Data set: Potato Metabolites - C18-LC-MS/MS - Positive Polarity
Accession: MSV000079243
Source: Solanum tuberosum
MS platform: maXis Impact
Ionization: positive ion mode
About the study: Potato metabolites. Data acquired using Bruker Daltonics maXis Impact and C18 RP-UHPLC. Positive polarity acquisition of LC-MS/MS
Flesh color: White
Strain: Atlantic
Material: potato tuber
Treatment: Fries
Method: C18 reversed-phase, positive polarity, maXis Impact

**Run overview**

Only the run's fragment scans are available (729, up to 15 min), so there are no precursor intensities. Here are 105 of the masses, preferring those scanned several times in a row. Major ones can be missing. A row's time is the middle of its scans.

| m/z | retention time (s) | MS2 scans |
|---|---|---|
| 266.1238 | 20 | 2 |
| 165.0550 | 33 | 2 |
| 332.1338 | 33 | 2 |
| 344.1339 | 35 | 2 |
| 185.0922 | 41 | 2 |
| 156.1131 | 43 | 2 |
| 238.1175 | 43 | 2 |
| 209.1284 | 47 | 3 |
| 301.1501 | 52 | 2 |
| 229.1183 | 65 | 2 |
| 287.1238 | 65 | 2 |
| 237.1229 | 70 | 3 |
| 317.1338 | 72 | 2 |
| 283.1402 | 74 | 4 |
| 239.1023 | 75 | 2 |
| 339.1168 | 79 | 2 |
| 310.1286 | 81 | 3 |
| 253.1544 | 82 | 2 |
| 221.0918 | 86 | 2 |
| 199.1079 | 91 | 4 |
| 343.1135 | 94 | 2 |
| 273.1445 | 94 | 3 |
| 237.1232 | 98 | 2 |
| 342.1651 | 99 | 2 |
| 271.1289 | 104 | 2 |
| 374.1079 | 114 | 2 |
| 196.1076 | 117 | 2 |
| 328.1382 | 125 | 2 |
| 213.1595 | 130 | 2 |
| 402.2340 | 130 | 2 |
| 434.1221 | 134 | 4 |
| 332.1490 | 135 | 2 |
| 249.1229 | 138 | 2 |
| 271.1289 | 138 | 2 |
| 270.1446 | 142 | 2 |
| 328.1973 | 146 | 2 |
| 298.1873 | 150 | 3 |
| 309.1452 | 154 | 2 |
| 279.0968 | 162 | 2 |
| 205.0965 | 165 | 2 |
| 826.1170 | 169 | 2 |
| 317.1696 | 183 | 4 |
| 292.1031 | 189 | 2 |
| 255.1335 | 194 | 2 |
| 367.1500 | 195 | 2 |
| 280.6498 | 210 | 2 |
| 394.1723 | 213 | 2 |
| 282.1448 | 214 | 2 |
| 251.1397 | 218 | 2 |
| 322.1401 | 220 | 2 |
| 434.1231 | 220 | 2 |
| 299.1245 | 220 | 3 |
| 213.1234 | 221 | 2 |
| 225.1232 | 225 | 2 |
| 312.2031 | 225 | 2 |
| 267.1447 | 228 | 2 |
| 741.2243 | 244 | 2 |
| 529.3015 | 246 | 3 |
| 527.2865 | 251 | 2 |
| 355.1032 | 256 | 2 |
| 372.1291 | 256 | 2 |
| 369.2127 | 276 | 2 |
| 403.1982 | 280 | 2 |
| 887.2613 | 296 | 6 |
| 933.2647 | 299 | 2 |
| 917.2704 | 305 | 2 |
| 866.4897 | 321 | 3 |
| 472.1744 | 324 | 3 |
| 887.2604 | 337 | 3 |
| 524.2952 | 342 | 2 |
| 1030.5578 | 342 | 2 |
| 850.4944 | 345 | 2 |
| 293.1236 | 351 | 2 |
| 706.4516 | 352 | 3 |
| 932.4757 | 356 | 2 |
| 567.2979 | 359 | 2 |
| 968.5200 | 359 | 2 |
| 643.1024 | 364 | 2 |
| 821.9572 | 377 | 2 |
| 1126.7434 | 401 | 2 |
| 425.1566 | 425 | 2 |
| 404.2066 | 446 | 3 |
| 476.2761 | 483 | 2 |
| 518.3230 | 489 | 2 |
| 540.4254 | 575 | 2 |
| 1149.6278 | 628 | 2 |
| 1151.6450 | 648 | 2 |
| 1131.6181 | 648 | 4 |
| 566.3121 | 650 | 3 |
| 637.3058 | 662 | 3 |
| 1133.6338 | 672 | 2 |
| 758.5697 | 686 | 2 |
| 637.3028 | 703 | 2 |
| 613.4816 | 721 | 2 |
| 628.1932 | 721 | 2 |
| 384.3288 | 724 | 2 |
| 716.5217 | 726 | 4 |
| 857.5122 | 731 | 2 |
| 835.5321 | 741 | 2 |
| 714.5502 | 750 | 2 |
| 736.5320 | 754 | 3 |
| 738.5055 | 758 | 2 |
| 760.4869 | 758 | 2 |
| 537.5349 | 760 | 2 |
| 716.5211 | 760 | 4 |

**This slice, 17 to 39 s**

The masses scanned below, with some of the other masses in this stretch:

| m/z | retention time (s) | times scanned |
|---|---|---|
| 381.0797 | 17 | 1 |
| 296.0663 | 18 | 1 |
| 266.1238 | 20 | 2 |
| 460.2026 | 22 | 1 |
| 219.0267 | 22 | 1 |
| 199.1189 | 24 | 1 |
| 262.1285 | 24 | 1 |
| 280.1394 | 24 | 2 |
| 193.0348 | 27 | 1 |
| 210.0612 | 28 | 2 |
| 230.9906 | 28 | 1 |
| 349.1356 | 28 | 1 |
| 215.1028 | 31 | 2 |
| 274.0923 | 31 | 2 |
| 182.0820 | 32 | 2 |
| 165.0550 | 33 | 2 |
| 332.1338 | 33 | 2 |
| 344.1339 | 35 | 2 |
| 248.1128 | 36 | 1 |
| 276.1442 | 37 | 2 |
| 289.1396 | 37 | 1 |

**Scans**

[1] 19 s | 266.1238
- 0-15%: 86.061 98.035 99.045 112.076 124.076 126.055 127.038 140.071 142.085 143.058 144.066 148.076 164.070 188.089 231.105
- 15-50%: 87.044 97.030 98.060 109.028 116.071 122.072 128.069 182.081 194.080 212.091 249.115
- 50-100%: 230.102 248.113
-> C10H20NO7+; most likely C10H19NO7 as [M+H]+. No structure assigned. Class: Carboxylic acids and derivatives.
Assigned peaks:
248.113 C10H18NO6+
230.102 C10H16NO5+
212.091 C10H14NO4+
194.080 C10H12NO3+
182.081 C9H12NO3+
164.070 C9H10NO2+
148.076 C9H10NO+
144.066 C6H10NO3+
140.071 C7H10NO2+
128.069 C6H10NO2+
127.038 C6H7O3+
126.055 C6H8NO2+
124.076 C7H10NO+
122.072 C8H10O+•
116.071 C5H10NO2+
112.076 C6H10NO+
109.028 C6H5O2+
99.045 C5H7O2+
98.060 C5H8NO+
97.030 C5H5O2+
87.044 C4H7O2+
86.061 C4H8NO+
Candidates for C10H19NO7 [M+H]+, with the chance of each:
1-[(3-carboxypropyl)amino]-1-deoxy-fructofuranose, O=C(O)CCCNCC1(O)OC(CO)C(O)C1O, p=30%
O=C(O)CCCNCC1(O)OCC(O)C(O)C1O, p=9%
O=C(O)CCCNC1C(O)OC(CO)C(O)C1O, p=6%
O=C(O)CCCNCC(=O)C(O)C(O)C(O)CO, p=4%
O=C(O)CCCNCC1OC(O)(CO)C(O)C1O, p=3%
none of these, p=48%

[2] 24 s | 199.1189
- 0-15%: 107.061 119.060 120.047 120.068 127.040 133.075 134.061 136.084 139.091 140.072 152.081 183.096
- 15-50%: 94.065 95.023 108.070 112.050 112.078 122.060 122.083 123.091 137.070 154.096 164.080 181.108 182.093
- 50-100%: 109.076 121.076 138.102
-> C8H15N4O2+; most likely C8H14N4O2 as [M+H]+. No structure assigned.
Assigned peaks:
182.093 C8H12N3O2+
181.108 C8H13N4O+
152.081 C7H10N3O+
140.072 C7H10NO2+
138.102 C7H12N3+
137.070 C7H9N2O+
123.091 C7H11N2+
122.083 C7H10N2+•
122.060 C7H8NO+
121.076 C7H9N2+
120.068 C7H8N2+•
119.060 C7H7N2+
112.050 C4H6N3O+
109.076 C6H9N2+
107.061 C6H7N2+
95.023 C4H3N2O+
94.065 C6H8N+

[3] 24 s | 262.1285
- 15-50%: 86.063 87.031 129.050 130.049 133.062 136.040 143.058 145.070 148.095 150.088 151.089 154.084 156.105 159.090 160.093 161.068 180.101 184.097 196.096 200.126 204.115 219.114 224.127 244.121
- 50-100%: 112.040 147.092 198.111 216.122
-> Ion formula C11H20NO6+; adduct and structure open. A better scan would help confirm this.

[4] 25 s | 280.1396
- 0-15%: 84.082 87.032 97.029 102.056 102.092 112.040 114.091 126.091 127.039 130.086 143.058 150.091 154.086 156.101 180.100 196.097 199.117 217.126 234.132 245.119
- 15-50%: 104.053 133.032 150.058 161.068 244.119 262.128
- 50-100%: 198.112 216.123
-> C11H22NO7+; most likely C11H21NO7 as [M+H]+. No structure assigned. Class: Carboxylic acids and derivatives.
Assigned peaks:
262.128 C11H20NO6+
244.119 C11H18NO5+
234.132 C10H20NO5+
216.123 C10H18NO4+
198.112 C10H16NO3+
196.097 C10H14NO3+
156.101 C8H14NO2+
154.086 C8H12NO2+
150.091 C9H12NO+
130.086 C6H12NO2+
127.039 C6H7O3+
126.091 C7H12NO+
114.091 C6H12NO+
112.040 C5H6NO2+
102.092 C5H12NO+
102.056 C4H8NO2+
97.029 C5H5O2+
84.082 C5H10N+
Candidates for C11H21NO7 [M+H]+, with the chance of each:
CC(C)C(NCC(=O)C(O)C(O)C(O)CO)C(=O)O, p=22%
N-(1-Deoxy-1-fructosyl)valine, CC(C)C(NCC1(O)OC(CO)C(O)C1O)C(=O)O, p=20%
N-(1-deoxy-fructopyranos-1-yl)-valine betaine, CC(C)C(NCC1(O)OCC(O)C(O)C1O)C(=O)O, p=19%
CC(C)C(NC(C=O)C(O)C(O)C(O)CO)C(=O)O, p=8%
none of these, p=31%

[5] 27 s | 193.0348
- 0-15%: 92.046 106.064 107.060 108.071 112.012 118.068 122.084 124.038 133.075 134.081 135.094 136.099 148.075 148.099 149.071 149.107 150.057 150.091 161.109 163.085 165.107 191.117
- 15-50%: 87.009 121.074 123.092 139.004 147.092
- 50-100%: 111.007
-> Tentatively Citric acid, O=C(O)CC(O)(CC(=O)O)C(=O)O (C6H8O7, [M+H]+). Some main peaks are unassigned, so the spectrum may be mixed.

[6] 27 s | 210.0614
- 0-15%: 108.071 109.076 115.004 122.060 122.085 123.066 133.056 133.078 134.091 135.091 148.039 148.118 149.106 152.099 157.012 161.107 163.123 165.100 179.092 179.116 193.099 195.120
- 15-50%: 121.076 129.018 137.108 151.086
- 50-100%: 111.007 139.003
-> Comes out with scan 5, and together they fit one molecule, C6H8O7, as [M+H]+ there and [M+NH4]+ here. So this ion is probably C6H12NO7+.
Assigned peaks:
157.012 C6H5O5+
129.018 C5H5O4+
111.007 C5H3O3+
Candidates for C6H8O7 [M+NH4]+, with the chance of each:
Citric acid, O=C(O)CC(O)(CC(=O)O)C(=O)O, p=42%
none of these, p=58%

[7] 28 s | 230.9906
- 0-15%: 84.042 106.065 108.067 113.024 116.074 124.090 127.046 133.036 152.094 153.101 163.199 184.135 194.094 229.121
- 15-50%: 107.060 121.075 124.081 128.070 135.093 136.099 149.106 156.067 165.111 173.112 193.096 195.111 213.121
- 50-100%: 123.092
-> Appears at about the same time as scan 5, and together they fit one molecule, C6H8O7, as [M+H]+ there and [M+K]+ here. The ion is then C6H8KO7+.

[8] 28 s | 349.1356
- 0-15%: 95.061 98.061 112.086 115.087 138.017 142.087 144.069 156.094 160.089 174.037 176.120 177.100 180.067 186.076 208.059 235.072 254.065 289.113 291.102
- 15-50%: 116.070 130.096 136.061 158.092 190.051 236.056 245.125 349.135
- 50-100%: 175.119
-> C12H21N4O8+; most likely C12H20N4O8 as [M+H]+. No structure assigned. Class: Carboxylic acids and derivatives.
Assigned peaks:
349.135 C12H21N4O8+ precursor
289.113 C10H17N4O6+
254.065 C11H12NO6+
245.125 C9H17N4O4+
236.056 C11H10NO5+
235.072 C11H11N2O4+
208.059 C10H10NO4+
190.051 C10H8NO3+
186.076 C8H12NO4+
180.067 C9H10NO3+
175.119 C6H15N4O2+
158.092 C6H12N3O2+
142.087 C7H12NO2+
138.017 C6H4NO3+
136.061 C4H10NO4+
130.096 C5H12N3O+
116.070 C5H10NO2+
115.087 C5H11N2O+
112.086 C5H10N3+
95.061 C5H7N2+
Candidates for C12H20N4O8 [M+H]+, with the chance of each:
N=C(N)NCCCC(NC(=O)C(O)(CC(=O)O)CC(=O)O)C(=O)O, p=26%
N2-(2-Carboxymethyl-2-hydroxysuccinoyl)arginine, COC(=O)C(O)(CC(=O)O)C(=O)NC(CCCNC(=N)N)C(=O)O, p=6%
none of these, p=68%

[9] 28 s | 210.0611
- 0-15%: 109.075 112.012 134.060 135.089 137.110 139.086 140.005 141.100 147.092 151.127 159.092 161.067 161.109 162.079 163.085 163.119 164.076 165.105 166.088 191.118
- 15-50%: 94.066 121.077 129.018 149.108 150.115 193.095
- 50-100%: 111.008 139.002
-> Comes out with scan 5, and the two masses fit one molecule, C6H8O7, as [M+H]+ there and [M+NH4]+ here. So this ion is probably C6H12NO7+.
Assigned peaks:
129.018 C5H5O4+
111.008 C5H3O3+

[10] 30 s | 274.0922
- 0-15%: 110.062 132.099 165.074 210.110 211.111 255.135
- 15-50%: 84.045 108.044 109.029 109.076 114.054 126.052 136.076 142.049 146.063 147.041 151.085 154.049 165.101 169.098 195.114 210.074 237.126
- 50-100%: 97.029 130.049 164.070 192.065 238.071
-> C11H16NO7+; most likely C11H15NO7 as [M+H]+. No structure assigned. Class: Carboxylic acids and derivatives.
Assigned peaks:
238.071 C11H12NO5+
192.065 C10H10NO3+
164.070 C9H10NO2+
154.049 C7H8NO3+
142.049 C6H8NO3+
136.076 C8H10NO+
130.049 C5H8NO3+
114.054 C5H8NO2+
109.029 C6H5O2+
108.044 C6H6NO+
97.029 C5H5O2+
84.045 C4H6NO+
Candidates for C11H17NO8 [M+H-H2O]+, with the chance of each:
O=C(O)C1CCC(=O)N1CC1(O)OCC(O)C(O)C1O, p=8%
N-Fructosyl pyroglutamate, O=C(O)C1CCC(=O)N1CC1(O)OC(CO)C(O)C1O, p=7%
none of these, p=85%

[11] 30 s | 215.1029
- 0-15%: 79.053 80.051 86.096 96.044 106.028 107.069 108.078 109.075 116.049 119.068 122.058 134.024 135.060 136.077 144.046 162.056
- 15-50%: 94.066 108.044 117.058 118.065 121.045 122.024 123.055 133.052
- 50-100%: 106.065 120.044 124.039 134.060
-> C9H15N2O4+; most likely C9H14N2O4 as [M+H]+. No structure assigned.
Assigned peaks:
134.060 C8H8NO+
134.024 C7H4NO2+
133.052 C8H7NO+•
124.039 C6H6NO2+
123.055 C6H7N2O+
122.024 C6H4NO2+
120.044 C7H6NO+
118.065 C8H8N+
117.058 C8H7N+•
116.049 C8H6N+
109.075 C6H9N2+
108.044 C6H6NO+
106.065 C7H8N+
106.028 C6H4NO+
96.044 C5H6NO+
94.066 C6H8N+
86.096 C5H12N+

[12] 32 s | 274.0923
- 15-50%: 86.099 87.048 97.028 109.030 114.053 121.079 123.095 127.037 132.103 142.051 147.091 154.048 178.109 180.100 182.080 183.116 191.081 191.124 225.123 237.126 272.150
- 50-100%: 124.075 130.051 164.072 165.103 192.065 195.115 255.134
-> Tentative composition C11H16NO7+. Some main peaks are unassigned, so the spectrum may be mixed.

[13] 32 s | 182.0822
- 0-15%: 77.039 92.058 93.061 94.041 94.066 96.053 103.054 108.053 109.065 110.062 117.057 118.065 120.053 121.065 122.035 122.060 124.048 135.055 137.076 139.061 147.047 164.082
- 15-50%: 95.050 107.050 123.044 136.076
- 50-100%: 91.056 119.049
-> Neutral formula C9H11NO3 ([M+H]+); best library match Tyrosine, SMILES NC(Cc1ccc(O)cc1)C(=O)O. Belongs to Carboxylic acids and derivatives.
Assigned peaks:
136.076 C8H10NO+ tyrosine immonium
123.044 C7H7O2+
121.065 C8H9O+
119.049 C8H7O+
109.065 C7H9O+ (*Cc1ccc(O)cc1)
107.050 C7H7O+ hydroxybenzyl
95.050 C6H7O+ (*c1ccc(O)cc1)
94.066 C6H8N+
77.039 C6H5+ phenyl

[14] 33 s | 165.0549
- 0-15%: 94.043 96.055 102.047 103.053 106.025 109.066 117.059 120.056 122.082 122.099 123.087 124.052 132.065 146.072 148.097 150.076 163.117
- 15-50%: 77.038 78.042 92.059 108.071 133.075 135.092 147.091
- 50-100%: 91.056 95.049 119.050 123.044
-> Ion formula C9H9O3+; adduct and structure open. A better scan would help confirm this.
Assigned peaks:
123.044 C7H7O2+
120.056 C8H8O+•
119.050 C8H7O+
109.066 C7H9O+
103.053 C8H7+
95.049 C6H7O+
77.038 C6H5+

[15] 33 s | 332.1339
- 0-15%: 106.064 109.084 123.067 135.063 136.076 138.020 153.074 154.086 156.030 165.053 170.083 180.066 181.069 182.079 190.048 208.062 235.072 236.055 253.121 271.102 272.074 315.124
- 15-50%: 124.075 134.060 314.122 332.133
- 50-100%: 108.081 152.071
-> C14H22NO8+; most likely C14H21NO8 as [M+H]+. No structure assigned.
Assigned peaks:
332.133 C14H22NO8+ precursor
314.122 C14H20NO7+
236.055 C11H10NO5+
154.086 C8H12NO2+
152.071 C8H10NO2+
136.076 C8H10NO+
134.060 C8H8NO+
124.075 C7H10NO+
108.081 C7H10N+
106.064 C7H8N+
Candidates for C14H21NO8 [M+H]+, with the chance of each:
Cc1ncc(COCC2OC(O)C(O)C(O)C2O)c(CO)c1O, p=7%
Pyridoxine + O-Hex, Cc1ncc(COC2OC(CO)C(O)C(O)C2O)c(CO)c1O, p=4%
none of these, p=89%

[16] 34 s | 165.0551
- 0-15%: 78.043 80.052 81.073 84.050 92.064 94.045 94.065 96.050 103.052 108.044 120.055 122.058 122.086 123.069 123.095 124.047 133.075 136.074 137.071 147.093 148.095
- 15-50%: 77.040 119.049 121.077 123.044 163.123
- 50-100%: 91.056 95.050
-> Ion formula C9H9O3+; adduct and structure open.
Assigned peaks:
123.044 C7H7O2+
119.049 C8H7O+
95.050 C6H7O+

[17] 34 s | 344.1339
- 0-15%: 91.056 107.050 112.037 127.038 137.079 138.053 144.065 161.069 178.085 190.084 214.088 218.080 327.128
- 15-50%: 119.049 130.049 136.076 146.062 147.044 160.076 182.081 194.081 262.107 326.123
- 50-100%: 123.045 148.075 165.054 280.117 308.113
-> Ion formula C15H22NO8+; adduct and structure open. Class: Carboxylic acids and derivatives.
Assigned peaks:
326.123 C15H20NO7+
308.113 C15H18NO6+
280.117 C14H18NO5+
262.107 C14H16NO4+
218.080 C12H12NO3+
194.081 C10H12NO3+
182.081 C9H12NO3+
178.085 C10H12NO2+
165.054 C9H9O3+
160.076 C10H10NO+
148.075 C9H10NO+
147.044 C9H7O2+
144.065 C6H10NO3+
136.076 C8H10NO+
130.049 C5H8NO3+
127.038 C6H7O3+
123.045 C7H7O2+
119.049 C8H7O+
107.050 C7H7O+

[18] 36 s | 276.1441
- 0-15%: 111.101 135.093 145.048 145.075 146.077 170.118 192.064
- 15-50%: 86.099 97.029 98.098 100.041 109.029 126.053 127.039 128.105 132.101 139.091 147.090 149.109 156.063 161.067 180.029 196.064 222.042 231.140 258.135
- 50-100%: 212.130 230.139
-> Ion formula C12H22NO6+; adduct and structure open.

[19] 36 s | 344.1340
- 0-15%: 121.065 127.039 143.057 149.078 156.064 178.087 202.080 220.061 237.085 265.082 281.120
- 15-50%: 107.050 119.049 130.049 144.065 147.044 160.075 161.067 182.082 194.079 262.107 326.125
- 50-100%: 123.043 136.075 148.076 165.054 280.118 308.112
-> [M+H]+ of C15H21NO8; probably N-Fructosyl tyrosine, O=C(O)C(Cc1ccc(O)cc1)NCC1(O)OC(CO)C(O)C1O or a near isomer. Class: Carboxylic acids and derivatives.
Assigned peaks:
326.125 C15H20NO7+
308.112 C15H18NO6+
280.118 C14H18NO5+
262.107 C14H16NO4+
182.082 C9H12NO3+
178.087 C10H12NO2+
165.054 C9H9O3+
160.075 C10H10NO+
148.076 C9H10NO+
147.044 C9H7O2+
144.065 C6H10NO3+
136.075 C8H10NO+
130.049 C5H8NO3+
127.039 C6H7O3+
123.043 C7H7O2+
121.065 C8H9O+
119.049 C8H7O+
107.050 C7H7O+
Candidates for C15H21NO8 [M+H]+, with the chance of each:
N-(1-deoxy-fructopyranos-1-yl)-tyrosine betaine, O=C(O)C(Cc1ccc(O)cc1)NCC1(O)OCC(O)C(O)C1O, p=16%
N-Fructosyl tyrosine, O=C(O)C(Cc1ccc(O)cc1)NCC1(O)OC(CO)C(O)C1O, p=16%
O=C(O)C(Cc1ccc(O)cc1)NCC(=O)C(O)C(O)C(O)CO, p=4%
none of these, p=64%

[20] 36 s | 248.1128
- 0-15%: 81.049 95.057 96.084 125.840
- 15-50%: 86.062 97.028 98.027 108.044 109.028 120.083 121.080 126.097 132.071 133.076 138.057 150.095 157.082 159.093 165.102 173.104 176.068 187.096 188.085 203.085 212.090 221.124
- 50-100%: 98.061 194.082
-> Tentative composition C10H18NO6+.

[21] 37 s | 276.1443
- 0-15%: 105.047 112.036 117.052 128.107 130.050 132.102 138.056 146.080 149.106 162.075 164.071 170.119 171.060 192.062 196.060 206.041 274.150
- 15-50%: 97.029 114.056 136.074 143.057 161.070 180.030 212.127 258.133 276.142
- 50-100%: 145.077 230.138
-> Tentative composition C12H22NO6+.
Assigned peaks:
276.142 C12H22NO6+ precursor
258.133 C12H20NO5+
230.138 C11H20NO4+
212.127 C11H18NO3+
196.060 C9H10NO4+
164.071 C9H10NO2+
162.075 C6H12NO4+
138.056 C7H8NO2+
132.102 C6H14NO2+
130.050 C5H8NO3+
128.107 C7H14NO+
97.029 C5H5O2+

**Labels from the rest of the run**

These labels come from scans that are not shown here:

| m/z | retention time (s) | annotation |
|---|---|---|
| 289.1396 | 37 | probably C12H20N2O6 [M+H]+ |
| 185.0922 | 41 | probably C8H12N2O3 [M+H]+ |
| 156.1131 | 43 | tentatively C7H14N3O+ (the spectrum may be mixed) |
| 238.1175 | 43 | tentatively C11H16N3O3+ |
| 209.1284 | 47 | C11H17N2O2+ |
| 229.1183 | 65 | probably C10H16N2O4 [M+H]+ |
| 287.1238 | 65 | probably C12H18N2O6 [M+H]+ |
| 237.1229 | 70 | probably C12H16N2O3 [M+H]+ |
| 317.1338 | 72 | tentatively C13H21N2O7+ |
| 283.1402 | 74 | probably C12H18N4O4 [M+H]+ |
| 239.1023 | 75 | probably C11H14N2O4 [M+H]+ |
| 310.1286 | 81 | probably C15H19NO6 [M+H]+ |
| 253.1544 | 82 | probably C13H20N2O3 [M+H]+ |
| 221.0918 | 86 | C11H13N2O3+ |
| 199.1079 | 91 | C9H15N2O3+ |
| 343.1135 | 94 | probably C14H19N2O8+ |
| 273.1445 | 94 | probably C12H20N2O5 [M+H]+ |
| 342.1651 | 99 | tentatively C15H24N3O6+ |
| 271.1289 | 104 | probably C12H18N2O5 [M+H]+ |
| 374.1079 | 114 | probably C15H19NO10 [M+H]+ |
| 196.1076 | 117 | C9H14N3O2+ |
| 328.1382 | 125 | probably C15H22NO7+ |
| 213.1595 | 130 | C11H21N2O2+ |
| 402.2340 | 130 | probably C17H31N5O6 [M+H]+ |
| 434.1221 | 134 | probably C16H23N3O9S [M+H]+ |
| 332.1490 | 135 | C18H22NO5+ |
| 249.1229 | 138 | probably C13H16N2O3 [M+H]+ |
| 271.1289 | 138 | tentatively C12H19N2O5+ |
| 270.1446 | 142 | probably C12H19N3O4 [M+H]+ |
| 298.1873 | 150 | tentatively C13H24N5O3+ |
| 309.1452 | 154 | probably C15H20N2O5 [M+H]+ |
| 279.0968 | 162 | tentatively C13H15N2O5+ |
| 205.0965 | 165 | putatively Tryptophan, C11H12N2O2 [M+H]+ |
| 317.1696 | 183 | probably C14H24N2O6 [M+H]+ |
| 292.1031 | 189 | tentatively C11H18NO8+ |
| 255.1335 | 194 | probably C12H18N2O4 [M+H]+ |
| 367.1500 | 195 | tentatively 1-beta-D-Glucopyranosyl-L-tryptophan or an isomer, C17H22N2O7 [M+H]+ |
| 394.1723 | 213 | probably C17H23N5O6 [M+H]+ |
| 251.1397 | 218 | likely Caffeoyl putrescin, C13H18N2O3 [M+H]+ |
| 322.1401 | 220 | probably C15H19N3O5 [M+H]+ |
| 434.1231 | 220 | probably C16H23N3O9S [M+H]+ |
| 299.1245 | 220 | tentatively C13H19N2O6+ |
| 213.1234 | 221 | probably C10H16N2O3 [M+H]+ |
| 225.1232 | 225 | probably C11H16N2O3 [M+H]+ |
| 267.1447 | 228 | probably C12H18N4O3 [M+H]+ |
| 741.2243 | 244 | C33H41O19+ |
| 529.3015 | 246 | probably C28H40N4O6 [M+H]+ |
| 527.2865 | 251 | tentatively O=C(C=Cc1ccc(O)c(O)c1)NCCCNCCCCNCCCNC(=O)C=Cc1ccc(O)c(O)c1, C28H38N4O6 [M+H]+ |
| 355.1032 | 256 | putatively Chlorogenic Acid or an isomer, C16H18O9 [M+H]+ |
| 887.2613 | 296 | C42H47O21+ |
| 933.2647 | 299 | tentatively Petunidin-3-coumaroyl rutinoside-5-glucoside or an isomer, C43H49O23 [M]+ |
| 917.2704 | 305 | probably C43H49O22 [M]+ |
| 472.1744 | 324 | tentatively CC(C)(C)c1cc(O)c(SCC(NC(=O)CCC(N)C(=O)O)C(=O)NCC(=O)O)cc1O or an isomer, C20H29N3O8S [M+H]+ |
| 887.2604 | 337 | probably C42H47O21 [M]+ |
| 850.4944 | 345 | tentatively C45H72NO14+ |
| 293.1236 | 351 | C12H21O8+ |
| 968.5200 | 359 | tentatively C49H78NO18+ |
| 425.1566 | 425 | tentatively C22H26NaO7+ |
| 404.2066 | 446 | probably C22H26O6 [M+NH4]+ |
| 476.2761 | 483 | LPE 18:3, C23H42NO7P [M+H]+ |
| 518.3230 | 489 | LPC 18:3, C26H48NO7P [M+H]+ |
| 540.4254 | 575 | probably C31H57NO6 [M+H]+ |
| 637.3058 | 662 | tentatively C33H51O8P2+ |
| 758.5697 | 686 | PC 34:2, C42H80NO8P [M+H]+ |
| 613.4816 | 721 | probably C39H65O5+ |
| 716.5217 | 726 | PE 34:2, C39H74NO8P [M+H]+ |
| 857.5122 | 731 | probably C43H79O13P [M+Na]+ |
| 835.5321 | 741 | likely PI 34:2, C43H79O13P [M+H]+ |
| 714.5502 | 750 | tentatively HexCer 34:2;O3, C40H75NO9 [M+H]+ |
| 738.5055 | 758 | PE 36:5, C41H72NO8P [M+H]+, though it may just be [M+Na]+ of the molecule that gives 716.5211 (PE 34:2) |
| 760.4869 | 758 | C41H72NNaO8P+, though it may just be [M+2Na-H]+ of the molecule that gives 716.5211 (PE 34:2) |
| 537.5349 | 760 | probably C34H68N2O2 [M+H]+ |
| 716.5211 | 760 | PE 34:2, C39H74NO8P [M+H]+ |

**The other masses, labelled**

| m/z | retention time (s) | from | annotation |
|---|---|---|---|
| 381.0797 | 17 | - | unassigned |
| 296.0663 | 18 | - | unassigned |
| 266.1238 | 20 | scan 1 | probably C10H19NO7 [M+H]+ |
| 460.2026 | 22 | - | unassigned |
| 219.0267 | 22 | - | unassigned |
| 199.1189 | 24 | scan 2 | probably C8H14N4O2 [M+H]+ |
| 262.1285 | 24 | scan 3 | probably C11H20NO6+ |
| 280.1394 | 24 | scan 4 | probably C11H21NO7 [M+H]+ |
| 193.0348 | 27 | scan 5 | tentatively Citric acid, C6H8O7 [M+H]+ (the spectrum may be mixed) |
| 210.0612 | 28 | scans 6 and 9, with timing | probably [M+NH4]+ of the molecule that gives 193.0348 (tentatively Citric acid) |
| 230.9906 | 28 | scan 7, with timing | probably [M+K]+ of the molecule that gives 193.0348 (tentatively Citric acid) |
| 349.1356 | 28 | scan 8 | probably C12H20N4O8 [M+H]+ |
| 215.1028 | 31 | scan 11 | probably C9H14N2O4 [M+H]+ |
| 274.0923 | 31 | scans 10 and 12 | probably C11H15NO7 [M+H]+ |
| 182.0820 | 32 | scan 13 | putatively Tyrosine, C9H11NO3 [M+H]+ |
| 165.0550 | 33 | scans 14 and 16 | probably C9H9O3+ |
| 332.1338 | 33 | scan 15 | probably C14H21NO8 [M+H]+ |
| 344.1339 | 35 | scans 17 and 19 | likely N-Fructosyl tyrosine or an isomer, C15H21NO8 [M+H]+ |
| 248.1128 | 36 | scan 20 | tentatively C10H18NO6+ |
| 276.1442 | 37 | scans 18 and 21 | probably C12H22NO6+ |
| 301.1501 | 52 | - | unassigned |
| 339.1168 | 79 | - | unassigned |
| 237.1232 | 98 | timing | probably [M+H-2H2O]+ of the molecule that gives 273.1445 (C12H20N2O5) |
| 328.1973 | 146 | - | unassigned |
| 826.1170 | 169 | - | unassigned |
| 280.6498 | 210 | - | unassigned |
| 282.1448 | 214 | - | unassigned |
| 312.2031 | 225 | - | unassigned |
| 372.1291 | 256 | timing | probably [M+NH4]+ of the molecule that gives 355.1032 (putatively Chlorogenic Acid or an isomer) |
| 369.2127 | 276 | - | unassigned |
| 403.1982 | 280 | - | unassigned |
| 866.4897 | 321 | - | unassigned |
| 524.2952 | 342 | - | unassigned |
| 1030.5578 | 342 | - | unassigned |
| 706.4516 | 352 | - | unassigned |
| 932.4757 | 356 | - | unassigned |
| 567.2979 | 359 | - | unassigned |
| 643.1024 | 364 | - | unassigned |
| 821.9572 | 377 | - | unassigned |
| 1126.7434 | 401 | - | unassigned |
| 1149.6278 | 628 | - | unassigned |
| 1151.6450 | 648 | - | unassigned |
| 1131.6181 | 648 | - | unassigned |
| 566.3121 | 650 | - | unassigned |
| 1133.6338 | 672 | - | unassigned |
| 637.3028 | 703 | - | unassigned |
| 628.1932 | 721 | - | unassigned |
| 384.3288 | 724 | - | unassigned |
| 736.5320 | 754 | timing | probably [M+Na]+ of the molecule that gives 714.5502 (tentatively HexCer 34:2;O3) |

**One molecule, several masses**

- At 27 s, 3 masses probably come from one molecule, tentatively Citric acid (C6H8O7): 193.0348 [M+H]+, 210.0612 [M+NH4]+ and 230.9906 [M+K]+.
- At 94 s, 2 masses probably come from one molecule, C12H20N2O5: 273.1445 [M+H]+ and 237.1232 [M+H-2H2O]+.
- At 256 s, 2 masses probably come from one molecule, putatively Chlorogenic Acid or an isomer (C16H18O9): 355.1032 [M+H]+ and 372.1291 [M+NH4]+.
- At 750 s, 2 masses probably come from one molecule, tentatively HexCer 34:2;O3 (C40H75NO9): 714.5502 [M+H]+ and 736.5320 [M+Na]+.